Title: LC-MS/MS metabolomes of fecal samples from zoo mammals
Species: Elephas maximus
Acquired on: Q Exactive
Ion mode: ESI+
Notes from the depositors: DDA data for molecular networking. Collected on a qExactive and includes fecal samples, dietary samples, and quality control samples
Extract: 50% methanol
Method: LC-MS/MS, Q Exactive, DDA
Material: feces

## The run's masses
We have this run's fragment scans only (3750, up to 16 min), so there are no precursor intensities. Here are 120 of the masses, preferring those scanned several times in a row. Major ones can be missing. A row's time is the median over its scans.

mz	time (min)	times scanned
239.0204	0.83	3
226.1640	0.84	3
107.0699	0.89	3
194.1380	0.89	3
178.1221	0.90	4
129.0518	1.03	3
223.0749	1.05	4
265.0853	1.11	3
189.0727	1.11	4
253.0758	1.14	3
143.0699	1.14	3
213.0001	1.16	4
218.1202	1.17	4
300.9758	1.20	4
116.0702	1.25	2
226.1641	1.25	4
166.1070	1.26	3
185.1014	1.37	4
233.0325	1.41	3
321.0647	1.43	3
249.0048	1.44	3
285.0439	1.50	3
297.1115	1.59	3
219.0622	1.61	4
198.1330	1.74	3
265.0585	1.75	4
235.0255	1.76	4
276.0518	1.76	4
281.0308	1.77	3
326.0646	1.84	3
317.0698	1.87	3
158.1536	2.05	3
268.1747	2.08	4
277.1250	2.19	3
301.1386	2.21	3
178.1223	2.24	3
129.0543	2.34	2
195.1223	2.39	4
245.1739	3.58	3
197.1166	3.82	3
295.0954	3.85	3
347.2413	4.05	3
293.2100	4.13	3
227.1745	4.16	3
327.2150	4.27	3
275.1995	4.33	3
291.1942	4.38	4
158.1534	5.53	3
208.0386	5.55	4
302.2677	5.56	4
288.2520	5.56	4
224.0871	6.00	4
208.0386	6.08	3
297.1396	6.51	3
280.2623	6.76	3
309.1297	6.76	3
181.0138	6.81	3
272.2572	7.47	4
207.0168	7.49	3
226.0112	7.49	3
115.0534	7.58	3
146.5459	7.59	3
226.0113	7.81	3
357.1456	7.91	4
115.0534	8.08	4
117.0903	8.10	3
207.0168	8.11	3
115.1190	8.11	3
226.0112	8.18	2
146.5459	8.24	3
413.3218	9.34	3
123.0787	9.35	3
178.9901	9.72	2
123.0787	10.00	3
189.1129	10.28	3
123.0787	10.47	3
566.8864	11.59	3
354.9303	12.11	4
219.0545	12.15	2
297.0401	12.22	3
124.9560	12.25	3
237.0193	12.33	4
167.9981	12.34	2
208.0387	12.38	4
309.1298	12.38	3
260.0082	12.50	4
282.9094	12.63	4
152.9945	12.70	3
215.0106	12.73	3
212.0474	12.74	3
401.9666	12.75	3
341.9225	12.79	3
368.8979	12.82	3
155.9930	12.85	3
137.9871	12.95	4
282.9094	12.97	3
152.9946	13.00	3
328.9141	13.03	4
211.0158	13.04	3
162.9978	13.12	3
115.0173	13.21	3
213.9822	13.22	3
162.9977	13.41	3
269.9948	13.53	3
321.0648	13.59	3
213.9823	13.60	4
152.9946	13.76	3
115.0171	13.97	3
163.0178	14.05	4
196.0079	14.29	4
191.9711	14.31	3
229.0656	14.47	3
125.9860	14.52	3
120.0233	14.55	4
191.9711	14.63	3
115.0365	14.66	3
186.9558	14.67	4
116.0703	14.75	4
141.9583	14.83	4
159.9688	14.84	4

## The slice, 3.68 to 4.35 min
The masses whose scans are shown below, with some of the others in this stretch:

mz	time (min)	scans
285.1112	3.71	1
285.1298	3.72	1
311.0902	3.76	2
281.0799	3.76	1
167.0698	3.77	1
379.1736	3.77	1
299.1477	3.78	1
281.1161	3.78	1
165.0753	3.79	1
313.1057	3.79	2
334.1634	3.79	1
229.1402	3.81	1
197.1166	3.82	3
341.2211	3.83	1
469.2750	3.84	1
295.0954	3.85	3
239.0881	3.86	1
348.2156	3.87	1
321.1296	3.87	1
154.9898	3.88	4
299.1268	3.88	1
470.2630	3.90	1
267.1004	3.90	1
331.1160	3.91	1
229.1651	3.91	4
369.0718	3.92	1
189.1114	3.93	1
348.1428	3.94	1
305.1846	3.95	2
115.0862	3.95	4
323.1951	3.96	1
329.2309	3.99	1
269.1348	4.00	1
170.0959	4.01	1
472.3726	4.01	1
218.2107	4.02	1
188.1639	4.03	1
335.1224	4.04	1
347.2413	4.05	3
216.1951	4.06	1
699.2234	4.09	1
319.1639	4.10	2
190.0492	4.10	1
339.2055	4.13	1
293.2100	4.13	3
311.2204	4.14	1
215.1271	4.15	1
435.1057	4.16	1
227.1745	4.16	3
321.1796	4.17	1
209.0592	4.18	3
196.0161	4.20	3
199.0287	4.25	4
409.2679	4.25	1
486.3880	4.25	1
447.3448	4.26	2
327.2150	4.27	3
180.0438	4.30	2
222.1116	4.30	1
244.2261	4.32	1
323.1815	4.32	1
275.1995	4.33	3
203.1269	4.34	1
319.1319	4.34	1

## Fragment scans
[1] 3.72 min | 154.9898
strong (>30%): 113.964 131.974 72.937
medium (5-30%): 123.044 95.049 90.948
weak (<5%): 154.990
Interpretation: Likely inorganic or metal-containing ion.

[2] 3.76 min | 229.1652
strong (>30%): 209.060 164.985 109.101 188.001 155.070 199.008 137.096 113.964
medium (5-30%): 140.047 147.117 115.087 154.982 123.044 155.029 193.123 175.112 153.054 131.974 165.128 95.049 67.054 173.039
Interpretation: Ion formula C10H21N4O2+; adduct and structure open. This scan alone may not settle the call. Some main peaks are unassigned, so the spectrum may be mixed.

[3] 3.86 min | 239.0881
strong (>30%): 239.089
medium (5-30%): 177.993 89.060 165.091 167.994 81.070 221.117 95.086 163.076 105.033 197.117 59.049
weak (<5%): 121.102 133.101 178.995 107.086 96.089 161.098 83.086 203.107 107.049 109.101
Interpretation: Ion formula C10H16NaO5+; adduct and structure open. Another ion of the same compound would help confirm this.
Peaks:
- 59.049 = C3H7O+ (C7H9NaO4 lost)
- 81.070 = C6H9+ (C4H7NaO5 lost)
- 83.086 = C6H11+ (C4H5NaO5 lost)
- 89.060 = C4H9O2+ (C6H7NaO3 lost)
- 95.086 = C7H11+ (C3H5NaO5 lost)
- 105.033 = C7H5O+
- 107.049 = C7H7O+
- 107.086 = C8H11+ (C2H5NaO5 lost)
- 109.101 = C8H13+ (C2H3NaO5 lost)
- 121.102 = C9H13+ (CH3NaO5 lost)
- 163.076 = C10H11O2+
- 165.091 = C10H13O2+
- 239.089 = precursor

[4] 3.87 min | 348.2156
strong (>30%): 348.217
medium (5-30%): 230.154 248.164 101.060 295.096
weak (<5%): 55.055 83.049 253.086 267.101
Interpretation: Best ion formula, uncertain: C20H30NO4+.
Peaks:
- 55.055 = C4H7+
- 83.049 = C5H7O+
- 101.060 = C5H9O2+
- 230.154 = C15H20NO+ (C5H10O3 lost)
- 248.164 = C15H22NO2+ (C5H8O2 lost)
- 348.217 = precursor

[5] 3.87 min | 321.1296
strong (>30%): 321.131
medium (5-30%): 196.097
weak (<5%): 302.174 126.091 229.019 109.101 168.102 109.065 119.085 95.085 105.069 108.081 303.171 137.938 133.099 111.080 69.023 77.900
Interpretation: Best ion formula, uncertain: C15H22NaO6+. This scan alone may not settle the call.

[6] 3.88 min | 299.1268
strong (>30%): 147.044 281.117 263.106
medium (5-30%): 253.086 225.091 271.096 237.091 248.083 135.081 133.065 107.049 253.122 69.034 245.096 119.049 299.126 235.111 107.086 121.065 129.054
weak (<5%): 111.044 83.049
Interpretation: Likely Enterolactone, O=C1OCC(Cc2cccc(O)c2)C1Cc1cccc(O)c1 (C18H18O4, [M+H]+).
Peaks:
- 69.034 = C4H5O+
- 107.049 = C7H7O+ from *Cc1cccc(O)c1
- 107.086 = C8H11+ (C10H8O4 lost)
- 111.044 = C6H7O2+ (C12H12O2 lost)
- 119.049 = C8H7O+ (C10H12O3 lost)
- 121.065 = C8H9O+ (C10H10O3 lost)
- 129.054 = C6H9O3+ (C12H10O lost)
- 133.065 = C9H9O+ (C9H10O3 lost)
- 135.081 = C9H11O+ (C9H8O3 lost)
- 147.044 = C9H7O2+ (C9H12O2 lost)
- 225.091 = C15H13O2+ (C3H6O2 lost)
- 235.111 = C17H15O+ (CH2O2 + H2O lost)
- 237.091 = C16H13O2+ (C2H6O2 lost)
- 245.096 = C18H13O+ (3 H2O lost)
- 248.083 = C17H12O2+•
- 253.086 = C16H13O3+ (C2H6O lost)
- 253.122 = C17H17O2+ (CH2O2 lost)
- 263.106 = C18H15O2+ (2 H2O lost)
- 271.096 = C16H15O4+ (C2H4 lost)
- 281.117 = C18H17O3+ (H2O lost)
- 299.126 = precursor
Ranked candidates for C18H18O4 [M+H]+:
- Enterolactone, O=C1OCC(Cc2cccc(O)c2)C1Cc1cccc(O)c1, p=0.72
- something else, p=0.28

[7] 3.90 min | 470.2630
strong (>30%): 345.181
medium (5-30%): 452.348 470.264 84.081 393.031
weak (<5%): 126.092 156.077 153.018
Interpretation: Best ion formula, uncertain: C26H36N3O5+. Possibly formed in the source.
Peaks:
- 84.081 = C5H10N+
- 126.092 = C7H12NO+
- 345.181 = C19H25N2O4+ (C7H11NO lost)
- 470.264 = precursor

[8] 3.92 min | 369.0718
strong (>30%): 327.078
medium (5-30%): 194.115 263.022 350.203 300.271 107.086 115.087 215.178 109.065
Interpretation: Best ion formula, uncertain: C18H18KO6+. Another ion of the same compound would help confirm this.

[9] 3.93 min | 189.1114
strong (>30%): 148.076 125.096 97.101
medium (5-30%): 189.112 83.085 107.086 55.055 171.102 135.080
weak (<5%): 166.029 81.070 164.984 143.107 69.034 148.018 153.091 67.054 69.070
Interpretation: C9H17O4+; most likely C9H16O4 as [M+H]+. No structure assigned.
Peaks:
- 55.055 = C4H7+ (C5H10O4 lost)
- 81.070 = C6H9+ (C3H8O4 lost)
- 83.085 = C6H11+ (C3H6O4 lost)
- 97.101 = C7H13+ (C2H4O4 lost)
- 107.086 = C8H11+
- 125.096 = C8H13O+ (CH2O2 + H2O lost)
- 135.080 = C9H11O+ (3 H2O lost)
- 171.102 = C9H15O3+ (H2O lost)
- 189.112 = precursor

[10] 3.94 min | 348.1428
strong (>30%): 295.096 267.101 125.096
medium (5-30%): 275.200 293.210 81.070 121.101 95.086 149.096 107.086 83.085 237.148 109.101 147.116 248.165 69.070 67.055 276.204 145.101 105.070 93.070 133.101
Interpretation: C18H22NO6+; most likely C18H18O6 as [M+NH4]+. No structure assigned.
Peaks:
- 67.055 = C5H7+
- 69.070 = C5H9+
- 81.070 = C6H9+
- 83.085 = C6H11+
- 93.070 = C7H9+
- 95.086 = C7H11+
- 105.070 = C8H9+
- 107.086 = C8H11+
- 109.101 = C8H13+
- 121.101 = C9H13+
- 125.096 = C8H13O+
- 133.101 = C10H13+
- 145.101 = C11H13+
- 147.116 = C11H15+
- 149.096 = C10H13O+ (C8H9NO5 lost)
- 248.165 = C15H22NO2+ (C3O4 lost)
- 267.101 = C17H15O3+
- 295.096 = C18H15O4+ (2 H2O + NH3 lost)

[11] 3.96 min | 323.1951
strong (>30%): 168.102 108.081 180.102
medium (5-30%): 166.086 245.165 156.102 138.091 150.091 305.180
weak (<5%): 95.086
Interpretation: Best ion formula, uncertain: C17H27N2O4+.
Peaks:
- 95.086 = C7H11+
- 108.081 = C7H10N+
- 138.091 = C8H12NO+ (C9H15NO3 lost)
- 150.091 = C9H12NO+ (C8H15NO3 lost)
- 156.102 = C8H14NO2+ (C9H13NO2 lost)
- 166.086 = C9H12NO2+ (C8H15NO2 lost)
- 168.102 = C9H14NO2+ (C8H13NO2 lost)
- 180.102 = C10H14NO2+ (C7H13NO2 lost)
- 245.165 = C15H21N2O+ (C2H6O3 lost)

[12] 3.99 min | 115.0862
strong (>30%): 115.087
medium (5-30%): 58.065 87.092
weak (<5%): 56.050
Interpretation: [M+H]+ of C5H10N2O; best candidate, uncertain: 1,3-Dimethyl-2-imidazolidinone, CN1CCN(C)C1=O.
Peaks:
- 56.050 = C3H6N+ (C2H5NO lost)
- 58.065 = C3H8N+ (C2H3NO lost)
- 87.092 = C4H11N2+ (CO lost)
- 115.087 = precursor
Ranked candidates for C5H10N2O [M+H]+:
- 1,3-Dimethyl-2-imidazolidinone, CN1CCN(C)C1=O, p=0.68
- 1-methylpiperazin-2-one, CN1CCNCC1=O, p=0.07
- something else, p=0.25

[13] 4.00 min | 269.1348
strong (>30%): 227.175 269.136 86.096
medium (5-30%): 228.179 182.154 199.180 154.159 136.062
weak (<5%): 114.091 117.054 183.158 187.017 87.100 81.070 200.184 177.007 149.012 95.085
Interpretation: Fragments with one fitting formula: 136.062 C5H6N5+.

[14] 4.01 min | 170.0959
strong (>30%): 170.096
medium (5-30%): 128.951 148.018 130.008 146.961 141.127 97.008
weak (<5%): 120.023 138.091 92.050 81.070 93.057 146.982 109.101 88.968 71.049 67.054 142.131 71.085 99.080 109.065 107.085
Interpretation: Best ion formula, uncertain: C12H12N+.

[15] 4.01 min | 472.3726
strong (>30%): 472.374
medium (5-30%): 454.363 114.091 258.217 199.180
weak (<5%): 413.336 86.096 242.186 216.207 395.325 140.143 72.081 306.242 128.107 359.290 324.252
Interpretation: C25H50N3O5+; most likely C25H49N3O5 as [M+H]+. No structure assigned.
Peaks:
- 72.081 = C4H10N+
- 86.096 = C5H12N+
- 114.091 = C6H12NO+
- 128.107 = C7H14NO+
- 140.143 = C9H18N+
- 199.180 = C11H23N2O+
- 216.207 = C11H26N3O+
- 242.186 = C12H24N3O2+
- 258.217 = C13H28N3O2+
- 324.252 = C19H34NO3+ (C6H16N2O2 lost)
- 359.290 = C19H39N2O4+ (C6H11NO lost)
- 413.336 = C23H45N2O4+ (C2H5NO lost)
- 454.363 = C25H48N3O4+ (H2O lost)
- 472.374 = precursor

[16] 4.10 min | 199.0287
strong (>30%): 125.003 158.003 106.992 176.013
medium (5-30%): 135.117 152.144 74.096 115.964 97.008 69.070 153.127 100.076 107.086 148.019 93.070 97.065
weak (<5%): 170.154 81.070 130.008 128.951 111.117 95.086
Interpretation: Unknown.

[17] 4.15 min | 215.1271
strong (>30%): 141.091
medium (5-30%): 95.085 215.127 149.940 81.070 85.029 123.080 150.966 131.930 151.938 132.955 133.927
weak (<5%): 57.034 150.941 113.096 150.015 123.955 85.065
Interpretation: C11H19O4+; most likely C11H18O4 as [M+H]+. No structure assigned.
Peaks:
- 57.034 = C3H5O+ (C8H14O3 lost)
- 81.070 = C6H9+ (C5H10O4 lost)
- 85.029 = C4H5O2+ (C7H14O2 lost)
- 95.085 = C7H11+ (C4H8O4 lost)
- 113.096 = C7H13O+ (C4H6O3 lost)
- 123.080 = C8H11O+ (C3H8O3 lost)
- 141.091 = C8H13O2+ (C3H6O2 lost)
- 215.127 = precursor

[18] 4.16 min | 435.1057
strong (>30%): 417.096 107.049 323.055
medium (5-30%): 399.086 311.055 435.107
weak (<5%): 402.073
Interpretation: C24H19O8+; most likely C24H18O8 as [M+H]+. No structure assigned.
Peaks:
- 107.049 = C7H7O+
- 311.055 = C17H11O6+ (C7H8O2 lost)
- 323.055 = C18H11O6+ (C6H8O2 lost)
- 399.086 = C24H15O6+ (2 H2O lost)
- 417.096 = C24H17O7+ (H2O lost)
- 435.107 = precursor

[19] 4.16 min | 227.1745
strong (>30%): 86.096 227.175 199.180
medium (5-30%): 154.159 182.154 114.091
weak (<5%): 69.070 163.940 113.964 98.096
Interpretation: [M+H]+ of C12H22N2O2; a weak lead is Cyclo(L-leucyl-leucyl), CC(C)CC1NC(=O)C(CC(C)C)NC1=O or something close to it.
Peaks:
- 86.096 = C5H12N+ (C7H11NO2 lost)
- 114.091 = C6H12NO+ (C6H11NO lost)
- 154.159 = C10H20N+ (C2H3NO2 lost)
- 182.154 = C11H20NO+ (CH3NO lost)
- 199.180 = C11H23N2O+ (CO lost)
- 227.175 = precursor

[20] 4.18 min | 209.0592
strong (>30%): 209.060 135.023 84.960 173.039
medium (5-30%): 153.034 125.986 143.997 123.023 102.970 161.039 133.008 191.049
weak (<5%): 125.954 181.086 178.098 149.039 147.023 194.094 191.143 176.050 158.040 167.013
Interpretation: Precursor loses H2O to 191.049, 2 H2O to 173.039.

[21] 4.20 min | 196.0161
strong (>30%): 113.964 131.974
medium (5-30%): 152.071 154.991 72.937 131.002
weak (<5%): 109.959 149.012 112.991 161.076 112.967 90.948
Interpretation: Reads as iron adduct ion (FeC6H10N3O+).

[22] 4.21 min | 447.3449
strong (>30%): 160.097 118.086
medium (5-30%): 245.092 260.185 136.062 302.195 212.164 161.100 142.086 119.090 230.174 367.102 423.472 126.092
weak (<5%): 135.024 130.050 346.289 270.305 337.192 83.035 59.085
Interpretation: Best ion formula, uncertain: C28H47O4+. This scan alone may not settle the call. Some main peaks are unassigned, so the spectrum may be mixed.

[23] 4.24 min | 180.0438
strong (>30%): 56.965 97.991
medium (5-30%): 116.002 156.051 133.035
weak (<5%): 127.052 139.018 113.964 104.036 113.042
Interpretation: Reads as calcium adduct ion (CaC6H10N3O+).

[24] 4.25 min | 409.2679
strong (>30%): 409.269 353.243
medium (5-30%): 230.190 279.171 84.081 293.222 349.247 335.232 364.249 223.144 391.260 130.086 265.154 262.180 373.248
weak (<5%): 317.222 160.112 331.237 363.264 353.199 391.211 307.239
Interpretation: C22H37N2O5+; most likely C22H36N2O5 as [M+H]+. No structure assigned.
Peaks:
- 84.081 = C5H10N+
- 130.086 = C6H12NO2+
- 160.112 = C11H14N+
- 223.144 = C12H19N2O2+ (C10H18O3 lost)
- 230.190 = C16H24N+ (C6H13NO5 lost)
- 262.180 = C16H24NO2+ (C6H13NO3 lost)
- 265.154 = C14H21N2O3+ (C8H16O2 lost)
- 279.171 = C15H23N2O3+ (C7H14O2 lost)
- 293.222 = C17H29N2O2+ (C5H8O3 lost)
- 317.222 = C19H29N2O2+ (C3H8O3 lost)
- 335.232 = C19H31N2O3+ (C3H6O2 lost)
- 353.243 = C19H33N2O4+ (C3H4O lost)
- 363.264 = C21H35N2O3+ (CH2O2 lost)
- 373.248 = C22H33N2O3+ (2 H2O lost)
- 391.260 = C22H35N2O4+ (H2O lost)
- 409.269 = precursor

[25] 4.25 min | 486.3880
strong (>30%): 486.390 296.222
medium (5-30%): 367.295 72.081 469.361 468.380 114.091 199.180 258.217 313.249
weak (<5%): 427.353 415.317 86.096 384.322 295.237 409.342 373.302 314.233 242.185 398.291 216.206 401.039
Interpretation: C26H52N3O5+; most likely C26H51N3O5 as [M+H]+. No structure assigned.
Peaks:
- 72.081 = C4H10N+
- 86.096 = C5H12N+
- 114.091 = C6H12NO+
- 199.180 = C11H23N2O+
- 258.217 = C13H28N3O2+
- 296.222 = C17H30NO3+ (C9H22N2O2 lost)
- 313.249 = C17H33N2O3+ (C9H19NO2 lost)
- 367.295 = C21H39N2O3+ (C5H13NO2 lost)
- 384.322 = C21H42N3O3+ (C5H10O2 lost)
- 415.317 = C22H43N2O5+ (C4H9N lost)
- 427.353 = C24H47N2O4+ (C2H5NO lost)
- 468.380 = C26H50N3O4+ (H2O lost)
- 486.390 = precursor

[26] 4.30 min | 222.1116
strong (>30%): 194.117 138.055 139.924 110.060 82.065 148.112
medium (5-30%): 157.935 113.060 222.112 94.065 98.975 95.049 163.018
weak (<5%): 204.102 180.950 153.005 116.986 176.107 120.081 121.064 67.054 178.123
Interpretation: Ion formula C12H16NO3+; adduct and structure open.
Peaks:
- 82.065 = C5H8N+ (C7H8O3 lost)
- 94.065 = C6H8N+ (C6H8O3 lost)
- 95.049 = C6H7O+ (C6H9NO2 lost)
- 110.060 = C6H8NO+ (C6H8O2 lost)
- 113.060 = C6H9O2+ (C6H7NO lost)
- 138.055 = C7H8NO2+ (C5H8O lost)
- 148.112 = C10H14N+ (C2H2O3 lost)
- 194.117 = C11H16NO2+ (CO lost)
- 204.102 = C12H14NO2+ (H2O lost)
- 222.112 = precursor

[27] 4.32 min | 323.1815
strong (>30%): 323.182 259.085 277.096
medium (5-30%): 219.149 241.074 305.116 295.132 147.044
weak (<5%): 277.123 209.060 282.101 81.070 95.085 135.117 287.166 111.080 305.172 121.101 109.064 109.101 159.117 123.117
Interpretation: Best ion formula, uncertain: C16H28NaO5+. Another ion of the same compound would help confirm this.

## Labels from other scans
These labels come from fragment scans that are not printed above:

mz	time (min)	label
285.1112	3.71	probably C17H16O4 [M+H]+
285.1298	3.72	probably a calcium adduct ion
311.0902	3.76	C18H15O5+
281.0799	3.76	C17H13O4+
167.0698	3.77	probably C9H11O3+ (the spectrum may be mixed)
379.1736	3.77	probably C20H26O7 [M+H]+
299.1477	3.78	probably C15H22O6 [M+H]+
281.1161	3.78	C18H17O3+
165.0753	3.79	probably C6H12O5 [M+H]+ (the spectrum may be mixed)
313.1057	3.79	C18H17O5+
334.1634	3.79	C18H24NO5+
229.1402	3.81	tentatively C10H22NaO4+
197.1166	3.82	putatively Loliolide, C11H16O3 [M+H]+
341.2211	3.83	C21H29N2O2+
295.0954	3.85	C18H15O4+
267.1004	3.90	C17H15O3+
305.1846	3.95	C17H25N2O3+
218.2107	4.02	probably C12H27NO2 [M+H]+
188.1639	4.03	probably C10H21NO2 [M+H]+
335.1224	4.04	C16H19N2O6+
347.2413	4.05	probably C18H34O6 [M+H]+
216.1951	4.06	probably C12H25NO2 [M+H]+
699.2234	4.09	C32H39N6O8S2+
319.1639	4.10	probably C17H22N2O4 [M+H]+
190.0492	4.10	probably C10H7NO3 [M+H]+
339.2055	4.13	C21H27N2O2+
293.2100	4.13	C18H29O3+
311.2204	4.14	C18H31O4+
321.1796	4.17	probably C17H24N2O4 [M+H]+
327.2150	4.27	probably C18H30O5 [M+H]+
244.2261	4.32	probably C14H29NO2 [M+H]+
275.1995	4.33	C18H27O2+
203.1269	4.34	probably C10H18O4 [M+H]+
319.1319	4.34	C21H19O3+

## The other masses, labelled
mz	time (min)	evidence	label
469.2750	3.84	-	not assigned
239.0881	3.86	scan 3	probably C10H16NaO5+
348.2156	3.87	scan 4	tentatively C20H30NO4+
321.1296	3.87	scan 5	tentatively C15H22NaO6+
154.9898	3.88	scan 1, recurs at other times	probably an inorganic or metal-containing ion (perhaps background, or a peak's tail)
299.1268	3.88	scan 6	likely Enterolactone, C18H18O4 [M+H]+
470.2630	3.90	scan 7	tentatively C26H36N3O5+
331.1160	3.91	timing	probably [M+H]+ of the molecule that gives 348.1428 (C18H18O6)
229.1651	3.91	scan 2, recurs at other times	probably C10H21N4O2+ (the spectrum may be mixed) (perhaps background, or a peak's tail)
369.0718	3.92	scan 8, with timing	probably [M+K]+ of the molecule that gives 348.1428 (C18H18O6)
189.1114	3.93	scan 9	probably C9H16O4 [M+H]+
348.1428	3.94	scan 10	probably C18H18O6 [M+NH4]+
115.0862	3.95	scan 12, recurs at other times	tentatively 1,3-Dimethyl-2-imidazolidinone, C5H10N2O [M+H]+ (perhaps background, or a peak's tail)
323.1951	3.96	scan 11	tentatively C17H27N2O4+
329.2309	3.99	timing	probably [M+H-H2O]+ of the molecule that gives 347.2413 (C18H34O6)
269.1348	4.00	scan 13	not assigned
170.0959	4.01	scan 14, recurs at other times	tentatively C12H12N+ (perhaps background, or a peak's tail)
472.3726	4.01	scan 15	probably C25H49N3O5 [M+H]+
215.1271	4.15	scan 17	probably C11H18O4 [M+H]+
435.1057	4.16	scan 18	probably C24H18O8 [M+H]+
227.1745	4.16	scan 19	tentatively Cyclo(L-leucyl-leucyl) or an isomer, C12H22N2O2 [M+H]+
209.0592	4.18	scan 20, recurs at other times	not assigned (perhaps background, or a peak's tail)
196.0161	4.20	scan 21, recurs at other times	probably an iron adduct ion (perhaps background, or a peak's tail)
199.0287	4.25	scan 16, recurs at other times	not assigned (perhaps background, or a peak's tail)
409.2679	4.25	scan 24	probably C22H36N2O5 [M+H]+
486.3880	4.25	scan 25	probably C26H51N3O5 [M+H]+
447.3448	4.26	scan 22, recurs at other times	tentatively C28H47O4+ (the spectrum may be mixed) (perhaps background, or a peak's tail)
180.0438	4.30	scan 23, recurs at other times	probably a calcium adduct ion (perhaps background, or a peak's tail)
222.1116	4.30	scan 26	C12H16NO3+
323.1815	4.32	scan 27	tentatively C16H28NaO5+

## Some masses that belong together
- At 3.94 min, 3 masses probably come from one molecule, C18H18O6: 348.1428 [M+NH4]+, 331.1160 [M+H]+ and 369.0718 [M+K]+.
- At 4.05 min, 2 masses probably come from one molecule, C18H34O6: 347.2413 [M+H]+ and 329.2309 [M+H-H2O]+.